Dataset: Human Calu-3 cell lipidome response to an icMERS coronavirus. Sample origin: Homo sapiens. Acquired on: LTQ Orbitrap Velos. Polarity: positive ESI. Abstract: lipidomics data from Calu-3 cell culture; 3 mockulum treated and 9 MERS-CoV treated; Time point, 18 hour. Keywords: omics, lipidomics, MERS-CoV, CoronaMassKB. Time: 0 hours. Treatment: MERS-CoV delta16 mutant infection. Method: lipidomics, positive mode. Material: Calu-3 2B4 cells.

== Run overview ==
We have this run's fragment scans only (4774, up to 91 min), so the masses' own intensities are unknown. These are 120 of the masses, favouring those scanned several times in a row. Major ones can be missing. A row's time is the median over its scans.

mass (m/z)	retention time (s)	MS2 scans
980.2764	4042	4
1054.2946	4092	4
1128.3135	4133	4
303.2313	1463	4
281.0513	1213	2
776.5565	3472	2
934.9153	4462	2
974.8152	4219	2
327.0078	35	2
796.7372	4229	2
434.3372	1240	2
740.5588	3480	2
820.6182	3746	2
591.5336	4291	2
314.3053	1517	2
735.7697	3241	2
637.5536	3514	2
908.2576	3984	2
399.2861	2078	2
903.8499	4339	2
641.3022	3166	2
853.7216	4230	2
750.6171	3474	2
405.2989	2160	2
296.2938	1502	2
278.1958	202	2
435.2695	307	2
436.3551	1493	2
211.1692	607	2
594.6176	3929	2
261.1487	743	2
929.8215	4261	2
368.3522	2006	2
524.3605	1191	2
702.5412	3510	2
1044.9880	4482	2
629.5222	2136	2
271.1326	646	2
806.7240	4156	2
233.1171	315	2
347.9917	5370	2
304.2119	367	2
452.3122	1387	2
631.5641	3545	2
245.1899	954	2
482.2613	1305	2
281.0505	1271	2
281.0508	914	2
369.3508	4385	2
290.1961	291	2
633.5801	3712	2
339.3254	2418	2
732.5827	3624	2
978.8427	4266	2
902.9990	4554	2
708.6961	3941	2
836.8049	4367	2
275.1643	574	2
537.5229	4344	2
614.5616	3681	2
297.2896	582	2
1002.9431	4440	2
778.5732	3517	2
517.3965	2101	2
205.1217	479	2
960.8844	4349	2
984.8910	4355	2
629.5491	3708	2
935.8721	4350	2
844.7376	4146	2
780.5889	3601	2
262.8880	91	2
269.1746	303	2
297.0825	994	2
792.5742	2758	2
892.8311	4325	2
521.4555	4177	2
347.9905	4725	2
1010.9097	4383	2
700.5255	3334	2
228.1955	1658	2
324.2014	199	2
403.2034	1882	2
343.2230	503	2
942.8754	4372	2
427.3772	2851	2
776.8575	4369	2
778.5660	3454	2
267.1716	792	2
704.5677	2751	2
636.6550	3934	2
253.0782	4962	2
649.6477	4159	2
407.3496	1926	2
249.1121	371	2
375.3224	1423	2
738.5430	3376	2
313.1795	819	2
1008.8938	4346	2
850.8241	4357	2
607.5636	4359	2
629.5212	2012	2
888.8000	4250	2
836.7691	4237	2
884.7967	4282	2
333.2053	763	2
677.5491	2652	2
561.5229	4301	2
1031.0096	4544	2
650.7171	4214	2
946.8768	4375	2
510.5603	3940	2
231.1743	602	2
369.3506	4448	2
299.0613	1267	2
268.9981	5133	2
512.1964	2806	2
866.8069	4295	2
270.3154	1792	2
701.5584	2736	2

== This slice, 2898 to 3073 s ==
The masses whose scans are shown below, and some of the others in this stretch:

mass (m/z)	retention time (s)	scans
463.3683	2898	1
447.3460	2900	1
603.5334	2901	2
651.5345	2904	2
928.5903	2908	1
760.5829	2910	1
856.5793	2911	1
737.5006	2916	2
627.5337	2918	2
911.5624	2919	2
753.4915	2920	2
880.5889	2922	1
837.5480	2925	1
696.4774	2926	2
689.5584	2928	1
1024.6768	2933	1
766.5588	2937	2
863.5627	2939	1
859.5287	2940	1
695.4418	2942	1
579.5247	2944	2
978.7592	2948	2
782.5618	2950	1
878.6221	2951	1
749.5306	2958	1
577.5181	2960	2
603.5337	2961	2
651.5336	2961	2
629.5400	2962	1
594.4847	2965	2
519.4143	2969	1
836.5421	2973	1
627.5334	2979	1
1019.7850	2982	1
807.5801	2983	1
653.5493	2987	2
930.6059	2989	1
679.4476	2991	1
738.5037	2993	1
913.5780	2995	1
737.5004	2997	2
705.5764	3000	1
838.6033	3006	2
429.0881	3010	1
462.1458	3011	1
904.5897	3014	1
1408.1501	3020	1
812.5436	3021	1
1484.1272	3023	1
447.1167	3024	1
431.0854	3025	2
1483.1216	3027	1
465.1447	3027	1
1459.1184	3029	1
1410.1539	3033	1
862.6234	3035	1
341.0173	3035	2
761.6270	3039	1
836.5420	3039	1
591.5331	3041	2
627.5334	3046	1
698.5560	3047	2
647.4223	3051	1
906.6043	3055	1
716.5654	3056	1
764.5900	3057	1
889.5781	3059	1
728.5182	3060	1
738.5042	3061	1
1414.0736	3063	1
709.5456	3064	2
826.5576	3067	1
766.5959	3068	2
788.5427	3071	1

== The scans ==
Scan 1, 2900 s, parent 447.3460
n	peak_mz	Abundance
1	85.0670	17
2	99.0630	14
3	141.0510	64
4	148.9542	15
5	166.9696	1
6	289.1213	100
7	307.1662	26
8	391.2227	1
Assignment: Tentative composition C28H47O4+. A better scan would help confirm this. Some main peaks are unassigned, so the spectrum may be mixed.

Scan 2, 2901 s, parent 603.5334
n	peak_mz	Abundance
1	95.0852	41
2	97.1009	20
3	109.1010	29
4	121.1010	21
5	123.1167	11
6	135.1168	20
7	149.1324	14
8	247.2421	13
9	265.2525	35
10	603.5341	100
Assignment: C39H71O4+; most likely C39H72O5 as [M+H-H2O]+. No structure assigned. Class: Glycerolipids.
Peaks: m/z 603.5341 C39H71O4+ precursor; m/z 265.2525 C18H33O+; m/z 247.2421 C18H31+; m/z 149.1324 C11H17+; m/z 135.1168 C10H15+; m/z 123.1167 C9H15+; m/z 121.1010 C9H13+; m/z 109.1010 C8H13+; m/z 97.1009 C7H13+; m/z 95.0852 C7H11+

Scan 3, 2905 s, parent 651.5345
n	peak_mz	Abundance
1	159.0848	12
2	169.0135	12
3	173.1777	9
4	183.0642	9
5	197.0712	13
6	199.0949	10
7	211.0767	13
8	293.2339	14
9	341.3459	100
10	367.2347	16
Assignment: The ion is C43H71O4+. A better scan would help confirm this. Some main peaks are unassigned, so the spectrum may be mixed.

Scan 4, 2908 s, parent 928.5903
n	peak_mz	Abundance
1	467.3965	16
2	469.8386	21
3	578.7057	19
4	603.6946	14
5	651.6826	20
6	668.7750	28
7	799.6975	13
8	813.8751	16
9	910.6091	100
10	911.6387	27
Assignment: Tentative composition C49H87NO13P+. Some main peaks are unassigned, so the spectrum may be mixed.

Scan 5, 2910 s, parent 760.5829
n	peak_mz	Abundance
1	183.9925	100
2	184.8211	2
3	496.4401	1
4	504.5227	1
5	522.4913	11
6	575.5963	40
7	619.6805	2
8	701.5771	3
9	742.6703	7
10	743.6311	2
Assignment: Tentative composition C42H83NO8P+. A better scan would help confirm this.
Peaks: m/z 183.9925 C7H5O4P+•

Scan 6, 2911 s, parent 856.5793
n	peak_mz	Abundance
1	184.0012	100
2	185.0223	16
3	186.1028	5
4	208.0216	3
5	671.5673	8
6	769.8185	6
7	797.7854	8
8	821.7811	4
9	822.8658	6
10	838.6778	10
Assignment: Tentative composition C43H85NO13P+. What was isolated is the M+2 isotope of that ion.

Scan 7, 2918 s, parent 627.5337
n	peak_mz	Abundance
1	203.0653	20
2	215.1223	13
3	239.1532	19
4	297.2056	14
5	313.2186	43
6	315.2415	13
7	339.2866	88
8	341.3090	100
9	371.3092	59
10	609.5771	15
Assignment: The ion is C41H71O4+. A better scan would help confirm this. Some main peaks are unassigned, so the spectrum may be mixed.

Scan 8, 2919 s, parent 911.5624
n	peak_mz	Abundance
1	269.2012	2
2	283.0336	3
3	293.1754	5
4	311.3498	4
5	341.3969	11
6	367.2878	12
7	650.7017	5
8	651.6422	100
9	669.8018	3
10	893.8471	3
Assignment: C49H84O13P+; most likely C49H83O13P as [M+H]+. No structure assigned. A better scan would help confirm this.
Peaks: m/z 293.1754 C17H25O4+

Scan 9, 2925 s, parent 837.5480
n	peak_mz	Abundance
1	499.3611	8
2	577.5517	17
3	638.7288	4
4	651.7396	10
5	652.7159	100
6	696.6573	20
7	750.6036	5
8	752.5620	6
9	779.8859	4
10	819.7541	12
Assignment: Tentative composition C43H82O13P+. Another ion of the same compound would help confirm this. Some main peaks are unassigned, so the spectrum may be mixed.

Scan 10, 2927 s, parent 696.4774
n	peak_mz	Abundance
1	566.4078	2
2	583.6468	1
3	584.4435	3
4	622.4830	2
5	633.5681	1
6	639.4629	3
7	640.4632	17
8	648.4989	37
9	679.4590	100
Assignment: Tentative composition C42H67NO5P+. A better scan would help confirm this.

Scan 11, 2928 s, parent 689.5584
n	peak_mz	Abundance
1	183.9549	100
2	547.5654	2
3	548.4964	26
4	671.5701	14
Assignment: Tentative composition C38H78N2O6P+.

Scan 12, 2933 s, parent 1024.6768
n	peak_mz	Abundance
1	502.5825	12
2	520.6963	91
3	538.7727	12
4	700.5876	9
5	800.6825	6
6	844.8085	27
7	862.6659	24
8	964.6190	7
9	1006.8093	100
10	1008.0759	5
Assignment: Tentative composition C52H98NO18+. A better scan would help confirm this. Some main peaks are unassigned, so the spectrum may be mixed.

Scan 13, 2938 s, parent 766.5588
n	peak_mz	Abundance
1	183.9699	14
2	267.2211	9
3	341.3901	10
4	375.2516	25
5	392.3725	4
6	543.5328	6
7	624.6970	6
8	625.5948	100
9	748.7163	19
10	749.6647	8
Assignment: Tentative composition C40H81NO10P+.

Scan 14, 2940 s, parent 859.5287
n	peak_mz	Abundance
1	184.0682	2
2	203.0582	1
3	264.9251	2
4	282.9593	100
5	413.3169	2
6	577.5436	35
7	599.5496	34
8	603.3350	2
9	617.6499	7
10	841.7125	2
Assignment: Tentative composition C43H81NaO13P+. A better scan would help confirm this.

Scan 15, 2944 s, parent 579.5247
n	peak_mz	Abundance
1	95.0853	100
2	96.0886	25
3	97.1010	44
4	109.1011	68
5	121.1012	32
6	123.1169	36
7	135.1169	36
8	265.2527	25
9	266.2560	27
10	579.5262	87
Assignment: Fragments with one fitting formula: 135.1169 C10H15+, 123.1169 C9H15+, 121.1012 C9H13+, 109.1011 C8H13+, 97.1010 C7H13+, 95.0853 C7H11+. Tentative formulas, best first: C39H67N2O+, score 0.16.

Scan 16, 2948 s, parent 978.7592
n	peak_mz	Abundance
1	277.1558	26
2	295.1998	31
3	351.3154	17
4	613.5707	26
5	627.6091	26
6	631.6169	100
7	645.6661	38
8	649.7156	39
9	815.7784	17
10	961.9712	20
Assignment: Tentative composition C57H104NO11+. A better scan would help confirm this.

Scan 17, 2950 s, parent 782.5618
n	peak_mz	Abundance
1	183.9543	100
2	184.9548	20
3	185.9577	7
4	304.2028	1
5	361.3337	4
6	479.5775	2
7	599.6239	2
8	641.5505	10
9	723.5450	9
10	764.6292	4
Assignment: Tentative composition C42H82NNaO8P+. Another ion of the same compound would help confirm this.

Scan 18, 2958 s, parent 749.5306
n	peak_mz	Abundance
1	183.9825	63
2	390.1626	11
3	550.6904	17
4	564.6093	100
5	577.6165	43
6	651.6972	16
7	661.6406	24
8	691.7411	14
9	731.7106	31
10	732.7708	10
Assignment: Tentative composition C40H78O10P+. A better scan would help confirm this. Some main peaks are unassigned, so the spectrum may be mixed.

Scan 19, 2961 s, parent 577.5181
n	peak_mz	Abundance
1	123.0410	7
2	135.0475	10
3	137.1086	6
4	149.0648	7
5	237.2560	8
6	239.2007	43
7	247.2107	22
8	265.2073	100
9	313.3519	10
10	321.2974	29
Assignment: The ion is C37H69O4+. A better scan would help confirm this.

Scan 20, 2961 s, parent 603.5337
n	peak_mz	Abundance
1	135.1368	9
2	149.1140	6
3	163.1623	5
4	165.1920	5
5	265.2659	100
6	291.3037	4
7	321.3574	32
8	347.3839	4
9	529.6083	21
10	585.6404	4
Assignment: Tentative composition C39H71O4+. Some main peaks are unassigned, so the spectrum may be mixed.

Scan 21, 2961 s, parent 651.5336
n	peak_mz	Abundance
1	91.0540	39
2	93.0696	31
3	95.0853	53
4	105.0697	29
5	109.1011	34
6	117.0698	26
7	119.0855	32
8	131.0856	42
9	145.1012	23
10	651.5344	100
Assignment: C43H71O4+; most likely C43H72O5 as [M+H-H2O]+. No structure assigned.
Peaks: m/z 651.5344 C43H71O4+ precursor; m/z 145.1012 C11H13+; m/z 131.0856 C10H11+; m/z 119.0855 C9H11+; m/z 117.0698 C9H9+; m/z 109.1011 C8H13+; m/z 105.0697 C8H9+; m/z 95.0853 C7H11+; m/z 93.0696 C7H9+; m/z 91.0540 C7H7+

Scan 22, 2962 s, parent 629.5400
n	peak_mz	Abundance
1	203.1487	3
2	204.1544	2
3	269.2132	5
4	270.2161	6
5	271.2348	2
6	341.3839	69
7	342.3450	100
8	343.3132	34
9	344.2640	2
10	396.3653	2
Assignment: Tentative composition C41H71O4+. What was isolated is the M+2 isotope of that ion.

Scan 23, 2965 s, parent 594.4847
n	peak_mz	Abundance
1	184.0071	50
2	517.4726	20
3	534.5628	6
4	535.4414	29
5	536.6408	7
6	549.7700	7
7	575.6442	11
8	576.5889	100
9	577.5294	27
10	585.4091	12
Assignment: The ion is C32H69NO6P+. A better scan would help confirm this. Some main peaks are unassigned, so the spectrum may be mixed.

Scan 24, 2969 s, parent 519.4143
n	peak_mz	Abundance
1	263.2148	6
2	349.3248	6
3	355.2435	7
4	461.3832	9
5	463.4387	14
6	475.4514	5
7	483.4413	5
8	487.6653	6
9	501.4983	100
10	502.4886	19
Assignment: Tentative composition C31H55N2O4+. A better scan would help confirm this. Some main peaks are unassigned, so the spectrum may be mixed.

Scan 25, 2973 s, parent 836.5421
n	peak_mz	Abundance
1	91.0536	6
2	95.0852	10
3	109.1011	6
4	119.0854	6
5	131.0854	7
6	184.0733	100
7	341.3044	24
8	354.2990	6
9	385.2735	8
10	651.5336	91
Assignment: Fragments are those of a phosphatidylserine. Mass fits PS 40:6, C46H78NO10P, as [M+H]+.
Peaks: m/z 385.2735 C25H37O3+; m/z 354.2990 C21H40NO3+; m/z 341.3044 C21H41O3+; m/z 131.0854 C10H11+; m/z 119.0854 C9H11+; m/z 109.1011 C8H13+; m/z 95.0852 C7H11+; m/z 91.0536 C7H7+

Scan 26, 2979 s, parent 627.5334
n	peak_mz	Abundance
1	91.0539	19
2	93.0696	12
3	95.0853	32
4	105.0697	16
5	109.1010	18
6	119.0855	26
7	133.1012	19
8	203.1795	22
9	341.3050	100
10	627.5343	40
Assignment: Tentative composition C41H71O4+.
Peaks: m/z 627.5343 C41H71O4+ precursor; m/z 341.3050 C21H41O3+; m/z 203.1795 C15H23+; m/z 133.1012 C10H13+; m/z 119.0855 C9H11+; m/z 109.1010 C8H13+; m/z 105.0697 C8H9+; m/z 95.0853 C7H11+; m/z 93.0696 C7H9+; m/z 91.0539 C7H7+

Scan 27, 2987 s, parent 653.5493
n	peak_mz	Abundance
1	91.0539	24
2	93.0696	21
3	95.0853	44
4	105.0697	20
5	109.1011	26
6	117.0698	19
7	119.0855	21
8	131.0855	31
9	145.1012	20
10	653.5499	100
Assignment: The ion is C43H73O4+.
Peaks: m/z 653.5499 C43H73O4+ precursor; m/z 145.1012 C11H13+; m/z 131.0855 C10H11+; m/z 119.0855 C9H11+; m/z 117.0698 C9H9+; m/z 109.1011 C8H13+; m/z 105.0697 C8H9+; m/z 95.0853 C7H11+; m/z 93.0696 C7H9+; m/z 91.0539 C7H7+

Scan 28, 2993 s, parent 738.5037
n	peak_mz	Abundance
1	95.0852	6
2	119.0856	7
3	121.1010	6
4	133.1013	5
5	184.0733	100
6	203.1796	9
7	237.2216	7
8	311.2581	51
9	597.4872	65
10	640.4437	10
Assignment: The ion is C41H73NO8P+. Class: Glycerophospholipids.
Peaks: m/z 597.4872 C39H65O4+; m/z 311.2581 C19H35O3+; m/z 237.2216 C16H29O+; m/z 203.1796 C15H23+; m/z 184.0733 C5H15NO4P+; m/z 133.1013 C10H13+; m/z 121.1010 C9H13+; m/z 119.0856 C9H11+; m/z 95.0852 C7H11+

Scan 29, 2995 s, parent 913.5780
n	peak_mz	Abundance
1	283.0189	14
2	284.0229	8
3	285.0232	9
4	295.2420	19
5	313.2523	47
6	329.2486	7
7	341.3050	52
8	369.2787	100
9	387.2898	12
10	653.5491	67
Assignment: C49H86O13P+; most likely C49H85O13P as [M+H]+. No structure assigned. Class: Glycerophospholipids.
Peaks: m/z 387.2898 C25H39O3+; m/z 369.2787 C25H37O2+; m/z 341.3050 C21H41O3+; m/z 329.2486 C22H33O2+; m/z 313.2523 C22H33O+; m/z 295.2420 C22H31+; m/z 285.0232 C11H9O9+

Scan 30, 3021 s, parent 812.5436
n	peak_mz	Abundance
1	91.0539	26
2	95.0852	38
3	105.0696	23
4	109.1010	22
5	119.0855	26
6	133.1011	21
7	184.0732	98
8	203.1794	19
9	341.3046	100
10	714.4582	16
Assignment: C44H79NO10P+; most likely C44H78NO10P as [M+H]+. No structure assigned. Class: Glycerophospholipids.
Peaks: m/z 341.3046 C21H41O3+; m/z 203.1794 C15H23+; m/z 184.0732 C5H15NO4P+; m/z 133.1011 C10H13+; m/z 119.0855 C9H11+; m/z 109.1010 C8H13+; m/z 105.0696 C8H9+; m/z 95.0852 C7H11+; m/z 91.0539 C7H7+

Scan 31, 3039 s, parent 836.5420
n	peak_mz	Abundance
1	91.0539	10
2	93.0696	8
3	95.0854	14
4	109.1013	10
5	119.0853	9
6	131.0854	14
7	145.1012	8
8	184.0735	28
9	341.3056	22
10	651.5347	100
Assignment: [M+H]+ of PS 40:6, C46H78NO10P (rule-based lipid annotation).
Peaks: m/z 341.3056 C21H41O3+; m/z 145.1012 C11H13+; m/z 131.0854 C10H11+; m/z 119.0853 C9H11+; m/z 109.1013 C8H13+; m/z 95.0854 C7H11+; m/z 93.0696 C7H9+; m/z 91.0539 C7H7+

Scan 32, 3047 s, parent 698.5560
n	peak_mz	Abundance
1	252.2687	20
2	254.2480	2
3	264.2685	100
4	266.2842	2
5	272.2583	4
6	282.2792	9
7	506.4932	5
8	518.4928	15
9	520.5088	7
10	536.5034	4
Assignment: hexosylceramide; HexCer 18:1;O2/16:1; C40H75NO8; [M+H]+.
Peaks: m/z 536.5034 C34H66NO3+; m/z 520.5088 C34H66NO2+; m/z 518.4928 C34H64NO2+; m/z 506.4932 C33H64NO2+; m/z 282.2792 C18H36NO+; m/z 264.2685 C18H34N+; m/z 252.2687 C17H34N+

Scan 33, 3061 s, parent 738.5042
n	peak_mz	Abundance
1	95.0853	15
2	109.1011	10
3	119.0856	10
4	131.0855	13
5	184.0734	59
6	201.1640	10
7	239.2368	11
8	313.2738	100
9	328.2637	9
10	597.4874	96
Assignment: The ion is C41H73NO8P+.
Peaks: m/z 597.4874 C39H65O4+; m/z 328.2637 C22H34NO+; m/z 313.2738 C19H37O3+; m/z 239.2368 C16H31O+; m/z 201.1640 C15H21+; m/z 184.0734 C5H15NO4P+; m/z 131.0855 C10H11+; m/z 119.0856 C9H11+; m/z 109.1011 C8H13+; m/z 95.0853 C7H11+

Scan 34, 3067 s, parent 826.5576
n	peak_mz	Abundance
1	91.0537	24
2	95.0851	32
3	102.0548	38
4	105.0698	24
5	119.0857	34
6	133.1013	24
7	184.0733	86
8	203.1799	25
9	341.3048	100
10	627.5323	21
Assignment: C45H81NO10P+; most likely C45H80NO10P as [M+H]+. No structure assigned. Class: Glycerophospholipids.
Peaks: m/z 627.5323 C41H71O4+; m/z 341.3048 C21H41O3+; m/z 203.1799 C15H23+; m/z 184.0733 C5H15NO4P+; m/z 133.1013 C10H13+; m/z 119.0857 C9H11+; m/z 105.0698 C8H9+; m/z 102.0548 C4H8NO2+; m/z 95.0851 C7H11+; m/z 91.0537 C7H7+
Chance of each structure for C45H80NO10P [M+H]+: CCCCCC=CCC=CCC=CCC=CCCCC(=O)OC(COC(=O)CCCCCCCCCCCCCCCCC)COP(=O)(O)OCCNCC(=O)O, p=0.24; none of these, p=0.76

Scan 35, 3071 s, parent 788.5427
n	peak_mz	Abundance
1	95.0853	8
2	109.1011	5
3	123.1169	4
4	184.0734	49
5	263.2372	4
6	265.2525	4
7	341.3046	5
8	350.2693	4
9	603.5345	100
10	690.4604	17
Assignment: PS 36:2, C42H78NO10P, [M+H]+; phosphatidylserine by its class-specific fragments.
Peaks: m/z 690.4604 C40H67O7P+•; m/z 603.5345 C39H71O4+; m/z 350.2693 C21H36NO3+; m/z 341.3046 C21H41O3+; m/z 265.2525 C18H33O+; m/z 263.2372 C18H31O+; m/z 109.1011 C8H13+; m/z 95.0853 C7H11+

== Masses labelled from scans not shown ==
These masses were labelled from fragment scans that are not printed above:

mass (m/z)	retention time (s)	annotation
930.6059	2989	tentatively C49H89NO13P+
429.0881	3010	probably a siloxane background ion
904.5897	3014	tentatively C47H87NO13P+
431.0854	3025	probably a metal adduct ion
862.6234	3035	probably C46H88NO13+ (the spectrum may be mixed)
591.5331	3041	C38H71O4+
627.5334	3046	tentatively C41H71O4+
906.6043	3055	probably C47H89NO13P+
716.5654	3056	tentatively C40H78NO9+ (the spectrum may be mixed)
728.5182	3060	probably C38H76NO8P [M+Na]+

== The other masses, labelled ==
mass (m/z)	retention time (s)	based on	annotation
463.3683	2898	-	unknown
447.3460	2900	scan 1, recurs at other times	tentatively C28H47O4+ (the spectrum may be mixed) (perhaps background, or a peak's tail)
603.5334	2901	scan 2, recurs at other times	probably C39H72O5 [M+H-H2O]+ (perhaps background, or a peak's tail)
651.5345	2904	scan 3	probably C43H71O4+ (the spectrum may be mixed)
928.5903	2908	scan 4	tentatively C49H87NO13P+ (the spectrum may be mixed)
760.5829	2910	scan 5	tentatively C42H83NO8P+
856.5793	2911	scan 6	perhaps an isotope peak of C43H85NO13P+
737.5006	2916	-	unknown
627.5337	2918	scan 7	probably C41H71O4+ (the spectrum may be mixed)
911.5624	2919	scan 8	probably C49H83O13P [M+H]+
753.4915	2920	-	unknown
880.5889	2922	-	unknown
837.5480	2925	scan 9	tentatively C43H82O13P+ (the spectrum may be mixed)
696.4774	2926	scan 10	tentatively C42H67NO5P+
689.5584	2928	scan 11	tentatively C38H78N2O6P+
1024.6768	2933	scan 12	tentatively C52H98NO18+ (the spectrum may be mixed)
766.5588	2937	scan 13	tentatively C40H81NO10P+
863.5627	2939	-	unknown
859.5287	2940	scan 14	tentatively C43H81NaO13P+
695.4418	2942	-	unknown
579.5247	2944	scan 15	unknown
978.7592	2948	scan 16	tentatively C57H104NO11+
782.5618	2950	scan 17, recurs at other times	tentatively C42H82NNaO8P+ (perhaps background, or a peak's tail)
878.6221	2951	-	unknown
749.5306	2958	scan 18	tentatively C40H78O10P+ (the spectrum may be mixed)
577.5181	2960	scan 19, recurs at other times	probably C37H69O4+ (perhaps background, or a peak's tail)
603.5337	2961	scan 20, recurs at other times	tentatively C39H71O4+ (the spectrum may be mixed) (perhaps background, or a peak's tail)
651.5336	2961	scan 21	probably C43H72O5 [M+H-H2O]+
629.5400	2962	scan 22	perhaps an isotope peak of C41H71O4+
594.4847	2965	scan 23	probably C32H69NO6P+ (the spectrum may be mixed)
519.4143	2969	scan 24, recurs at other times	tentatively C31H55N2O4+ (the spectrum may be mixed) (perhaps background, or a peak's tail)
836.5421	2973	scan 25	PS 40:6, C46H78NO10P [M+H]+
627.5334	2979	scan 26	tentatively C41H71O4+
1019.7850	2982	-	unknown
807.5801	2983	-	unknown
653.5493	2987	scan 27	C43H73O4+
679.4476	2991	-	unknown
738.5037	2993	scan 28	C41H73NO8P+
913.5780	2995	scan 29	probably C49H85O13P [M+H]+
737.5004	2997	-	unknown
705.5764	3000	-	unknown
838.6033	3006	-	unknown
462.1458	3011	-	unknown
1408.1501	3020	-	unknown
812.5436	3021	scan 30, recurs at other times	probably C44H78NO10P [M+H]+ (perhaps background, or a peak's tail)
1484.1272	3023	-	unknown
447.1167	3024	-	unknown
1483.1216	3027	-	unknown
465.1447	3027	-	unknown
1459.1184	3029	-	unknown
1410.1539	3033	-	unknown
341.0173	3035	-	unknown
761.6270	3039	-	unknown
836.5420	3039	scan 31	PS 40:6, C46H78NO10P [M+H]+
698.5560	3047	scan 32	HexCer 18:1;O2/16:1, C40H75NO8 [M+H]+
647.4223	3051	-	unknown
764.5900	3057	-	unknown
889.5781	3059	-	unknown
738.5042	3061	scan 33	C41H73NO8P+
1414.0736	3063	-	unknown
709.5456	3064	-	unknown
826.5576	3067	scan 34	probably C45H80NO10P [M+H]+
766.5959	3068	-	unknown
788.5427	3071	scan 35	PS 36:2, C42H78NO10P [M+H]+